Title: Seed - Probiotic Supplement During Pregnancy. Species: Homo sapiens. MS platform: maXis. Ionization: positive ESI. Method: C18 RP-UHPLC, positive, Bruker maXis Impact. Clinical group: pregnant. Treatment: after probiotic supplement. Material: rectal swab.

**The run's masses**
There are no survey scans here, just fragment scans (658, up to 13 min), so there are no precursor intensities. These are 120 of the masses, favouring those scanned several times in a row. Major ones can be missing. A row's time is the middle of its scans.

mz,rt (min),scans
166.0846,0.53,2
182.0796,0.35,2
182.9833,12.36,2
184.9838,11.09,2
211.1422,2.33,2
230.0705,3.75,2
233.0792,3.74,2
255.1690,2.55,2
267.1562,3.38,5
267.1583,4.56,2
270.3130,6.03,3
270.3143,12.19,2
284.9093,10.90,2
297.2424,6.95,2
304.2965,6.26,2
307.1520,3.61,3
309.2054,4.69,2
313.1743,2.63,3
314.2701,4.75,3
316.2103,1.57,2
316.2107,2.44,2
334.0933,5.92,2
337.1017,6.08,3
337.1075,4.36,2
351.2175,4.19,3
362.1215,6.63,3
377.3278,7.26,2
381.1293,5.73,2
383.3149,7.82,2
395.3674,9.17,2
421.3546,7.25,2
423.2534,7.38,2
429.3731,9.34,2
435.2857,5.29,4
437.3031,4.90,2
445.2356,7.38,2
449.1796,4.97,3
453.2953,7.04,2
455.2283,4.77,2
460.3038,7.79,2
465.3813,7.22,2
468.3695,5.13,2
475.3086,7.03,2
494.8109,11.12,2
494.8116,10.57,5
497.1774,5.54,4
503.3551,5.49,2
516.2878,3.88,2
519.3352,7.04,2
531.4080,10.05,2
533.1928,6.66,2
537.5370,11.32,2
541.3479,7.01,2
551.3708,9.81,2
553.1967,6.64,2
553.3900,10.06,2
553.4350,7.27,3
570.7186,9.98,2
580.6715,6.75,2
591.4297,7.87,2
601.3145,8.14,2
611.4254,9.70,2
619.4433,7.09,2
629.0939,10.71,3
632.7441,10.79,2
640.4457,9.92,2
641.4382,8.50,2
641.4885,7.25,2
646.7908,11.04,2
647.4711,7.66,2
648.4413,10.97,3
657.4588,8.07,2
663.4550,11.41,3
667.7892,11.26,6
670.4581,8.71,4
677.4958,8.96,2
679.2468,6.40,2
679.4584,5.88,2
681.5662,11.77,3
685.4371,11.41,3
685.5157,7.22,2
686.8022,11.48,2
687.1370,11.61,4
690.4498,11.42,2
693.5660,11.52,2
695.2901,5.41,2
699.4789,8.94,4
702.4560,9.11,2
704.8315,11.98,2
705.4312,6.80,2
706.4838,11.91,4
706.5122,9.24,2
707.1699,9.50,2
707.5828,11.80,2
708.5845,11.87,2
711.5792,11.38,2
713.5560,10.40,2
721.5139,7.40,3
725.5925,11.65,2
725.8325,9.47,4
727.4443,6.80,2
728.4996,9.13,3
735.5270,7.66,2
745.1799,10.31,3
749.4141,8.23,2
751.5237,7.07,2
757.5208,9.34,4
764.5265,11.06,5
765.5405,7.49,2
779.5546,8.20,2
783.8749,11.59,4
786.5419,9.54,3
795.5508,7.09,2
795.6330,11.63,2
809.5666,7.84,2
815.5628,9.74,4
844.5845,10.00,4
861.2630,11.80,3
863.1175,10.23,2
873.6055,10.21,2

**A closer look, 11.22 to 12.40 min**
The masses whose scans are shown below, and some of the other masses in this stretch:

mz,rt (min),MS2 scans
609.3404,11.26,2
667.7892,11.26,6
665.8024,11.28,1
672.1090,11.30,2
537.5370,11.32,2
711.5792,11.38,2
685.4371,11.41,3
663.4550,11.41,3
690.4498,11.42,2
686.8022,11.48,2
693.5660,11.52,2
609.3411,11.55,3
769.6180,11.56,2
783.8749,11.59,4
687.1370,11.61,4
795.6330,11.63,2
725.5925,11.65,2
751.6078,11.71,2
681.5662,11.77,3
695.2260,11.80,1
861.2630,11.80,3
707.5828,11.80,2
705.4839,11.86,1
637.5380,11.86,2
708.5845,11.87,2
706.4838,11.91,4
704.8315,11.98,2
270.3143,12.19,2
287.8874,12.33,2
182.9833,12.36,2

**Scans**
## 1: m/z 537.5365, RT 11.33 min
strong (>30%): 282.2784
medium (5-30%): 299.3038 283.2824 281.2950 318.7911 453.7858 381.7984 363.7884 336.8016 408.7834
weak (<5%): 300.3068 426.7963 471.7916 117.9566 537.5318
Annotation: [M+H]+ of C34H68N2O2; a weak lead is N-[2-(hexadecanoylamino)ethyl]hexadecanamide, CCCCCCCCCCCCCCCC(=O)NCCNC(=O)CCCCCCCCCCCCCCC or something close to it.
Fragment ions:
- 281.2950 = C18H37N2+
- 282.2784 = C18H36NO+
- 299.3038 = C18H39N2O+
- 537.5318 = C34H69N2O2+ (precursor)

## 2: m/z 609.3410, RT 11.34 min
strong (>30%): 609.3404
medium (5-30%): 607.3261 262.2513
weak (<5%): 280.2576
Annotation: Ion formula probably C34H50NaO8+. A better scan would help confirm this.

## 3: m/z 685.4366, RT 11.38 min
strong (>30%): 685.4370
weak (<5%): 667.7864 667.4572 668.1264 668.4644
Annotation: The ion is C42H63NaO4P+. Another ion of the same compound would help confirm this.

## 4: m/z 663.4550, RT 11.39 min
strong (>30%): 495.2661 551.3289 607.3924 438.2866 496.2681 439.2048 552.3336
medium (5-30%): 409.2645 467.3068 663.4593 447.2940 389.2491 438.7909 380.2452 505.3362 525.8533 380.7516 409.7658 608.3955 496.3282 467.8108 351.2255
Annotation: Tentatively Tris(2,4-di-tert-butylphenyl)phosphate, CC(C)(C)c1ccc(OP(=O)(Oc2ccc(C(C)(C)C)cc2C(C)(C)C)Oc2ccc(C(C)(C)C)cc2C(C)(C)C)c(C(C)(C)C)c1 (C42H63O4P, [M+H]+).
Structure candidates for C42H63O4P [M+H]+, most likely first:
- Tris(2,4-di-tert-butylphenyl)phosphate, CC(C)(C)c1ccc(OP(=O)(Oc2ccc(C(C)(C)C)cc2C(C)(C)C)Oc2ccc(C(C)(C)C)cc2C(C)(C)C)c(C(C)(C)C)c1 0.52
- tris(2,6-ditert-butylphenyl) phosphate, CC(C)(C)c1cccc(C(C)(C)C)c1OP(=O)(Oc1c(C(C)(C)C)cccc1C(C)(C)C)Oc1c(C(C)(C)C)cccc1C(C)(C)C 0.08
- tris(3,5-ditert-butylphenyl) phosphate, CC(C)(C)c1cc(OP(=O)(Oc2cc(C(C)(C)C)cc(C(C)(C)C)c2)Oc2cc(C(C)(C)C)cc(C(C)(C)C)c2)cc(C(C)(C)C)c1 0.05
- tris(3,4-ditert-butylphenyl) phosphate, CC(C)(C)c1ccc(OP(=O)(Oc2ccc(C(C)(C)C)c(C(C)(C)C)c2)Oc2ccc(C(C)(C)C)c(C(C)(C)C)c2)cc1C(C)(C)C 0.05
- tris(2,5-ditert-butylphenyl) phosphate, CC(C)(C)c1ccc(C(C)(C)C)c(OP(=O)(Oc2cc(C(C)(C)C)ccc2C(C)(C)C)Oc2cc(C(C)(C)C)ccc2C(C)(C)C)c1 0.04
- other 0.26
Fragment ions:
- 439.2048 = C26H32O4P+
- 495.2661 = C30H40O4P+
- 551.3289 = C34H48O4P+
- 607.3924 = C38H56O4P+ (C4H8 lost)
- 663.4593 = C42H64O4P+ (precursor)

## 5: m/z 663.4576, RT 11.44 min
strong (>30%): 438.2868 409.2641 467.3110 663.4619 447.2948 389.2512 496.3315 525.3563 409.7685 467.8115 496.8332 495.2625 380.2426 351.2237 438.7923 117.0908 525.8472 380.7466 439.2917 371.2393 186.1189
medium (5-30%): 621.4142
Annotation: Ion formula probably C42H64O4P+. A better scan would help confirm this.

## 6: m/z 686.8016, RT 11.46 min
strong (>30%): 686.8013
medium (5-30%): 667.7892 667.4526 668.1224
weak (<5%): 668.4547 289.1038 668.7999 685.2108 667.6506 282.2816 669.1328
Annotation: Reads as inorganic or metal-containing ion. A better scan would help confirm this.

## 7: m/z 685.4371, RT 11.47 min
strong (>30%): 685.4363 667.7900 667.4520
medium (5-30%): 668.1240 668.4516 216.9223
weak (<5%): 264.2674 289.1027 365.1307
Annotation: Comes out with scan 4, and the two masses fit one molecule, C42H63O4P, as [M+H]+ there and [M+Na]+ here. That would make the ion C42H63NaO4P+.

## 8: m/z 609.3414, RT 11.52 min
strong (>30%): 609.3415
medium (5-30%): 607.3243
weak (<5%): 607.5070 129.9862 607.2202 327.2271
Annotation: Ion formula probably C34H50NaO8+. A better scan would help confirm this.

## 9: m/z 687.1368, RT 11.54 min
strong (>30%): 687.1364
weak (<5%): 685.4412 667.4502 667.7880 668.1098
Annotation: Reads as inorganic or metal-containing ion. A better scan would help confirm this.

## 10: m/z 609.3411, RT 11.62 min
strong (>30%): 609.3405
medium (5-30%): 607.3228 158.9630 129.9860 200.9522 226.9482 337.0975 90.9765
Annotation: Ion formula probably C34H50NaO8+. A better scan would help confirm this.

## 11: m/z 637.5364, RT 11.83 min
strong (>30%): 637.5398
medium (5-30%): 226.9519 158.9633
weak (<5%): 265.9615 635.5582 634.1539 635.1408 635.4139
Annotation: Reads as inorganic or metal-containing ion. A better scan would help confirm this.

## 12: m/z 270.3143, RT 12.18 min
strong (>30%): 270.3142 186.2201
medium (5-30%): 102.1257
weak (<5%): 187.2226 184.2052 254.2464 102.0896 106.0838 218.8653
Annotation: The ion is C18H40N+. Class: Organonitrogen compounds. A better scan would help confirm this.
Fragment ions:
- 184.2052 = C12H26N+ (C6H14 lost)
- 186.2201 = C12H28N+ (C6H12 lost)
- 270.3142 = C18H40N+ (precursor)

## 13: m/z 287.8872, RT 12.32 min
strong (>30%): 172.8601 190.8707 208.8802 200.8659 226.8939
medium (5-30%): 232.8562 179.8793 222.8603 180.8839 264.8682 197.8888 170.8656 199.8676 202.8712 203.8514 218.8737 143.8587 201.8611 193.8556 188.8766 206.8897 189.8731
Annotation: Reads as inorganic or metal-containing ion.

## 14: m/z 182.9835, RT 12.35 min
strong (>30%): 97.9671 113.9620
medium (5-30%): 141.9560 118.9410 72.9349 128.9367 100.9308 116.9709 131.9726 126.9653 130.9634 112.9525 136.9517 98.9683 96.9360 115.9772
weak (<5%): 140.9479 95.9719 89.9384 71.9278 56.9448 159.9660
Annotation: Reads as inorganic or metal-containing ion.

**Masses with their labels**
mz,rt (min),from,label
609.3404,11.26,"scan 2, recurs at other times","tentatively C34H50NaO8+ (perhaps background, or a peak's tail)"
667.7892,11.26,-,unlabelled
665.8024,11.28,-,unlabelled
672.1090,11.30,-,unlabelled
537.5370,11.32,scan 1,"tentatively N-[2-(hexadecanoylamino)ethyl]hexadecanamide or an isomer, C34H68N2O2 [M+H]+, usually a lab contaminant"
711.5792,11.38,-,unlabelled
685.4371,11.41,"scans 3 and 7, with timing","probably [M+Na]+ of the molecule that gives 663.4550 (tentatively Tris(2,4-di-tert-butylphenyl)phosphate), usually a lab contaminant"
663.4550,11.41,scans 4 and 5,"tentatively Tris(2,4-di-tert-butylphenyl)phosphate, C42H63O4P [M+H]+, usually a lab contaminant"
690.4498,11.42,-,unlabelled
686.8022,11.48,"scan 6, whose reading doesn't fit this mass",unlabelled
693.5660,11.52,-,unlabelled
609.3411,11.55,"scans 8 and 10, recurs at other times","tentatively C34H50NaO8+ (perhaps background, or a peak's tail)"
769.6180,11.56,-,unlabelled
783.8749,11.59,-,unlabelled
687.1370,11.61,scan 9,probably an inorganic or metal-containing ion
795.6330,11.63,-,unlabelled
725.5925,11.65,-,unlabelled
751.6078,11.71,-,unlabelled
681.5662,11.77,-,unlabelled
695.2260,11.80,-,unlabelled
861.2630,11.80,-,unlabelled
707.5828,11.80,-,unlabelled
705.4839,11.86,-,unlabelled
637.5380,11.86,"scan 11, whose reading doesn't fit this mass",unlabelled
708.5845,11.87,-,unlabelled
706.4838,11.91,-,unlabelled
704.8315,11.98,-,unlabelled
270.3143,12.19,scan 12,probably C18H40N+
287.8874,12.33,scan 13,probably an inorganic or metal-containing ion
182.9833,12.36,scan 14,probably an inorganic or metal-containing ion

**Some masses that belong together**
- At 11.41 min, 2 masses probably come from one molecule, tentatively Tris(2,4-di-tert-butylphenyl)phosphate (C42H63O4P), usually a lab contaminant: 663.4550 [M+H]+ and 685.4371 [M+Na]+.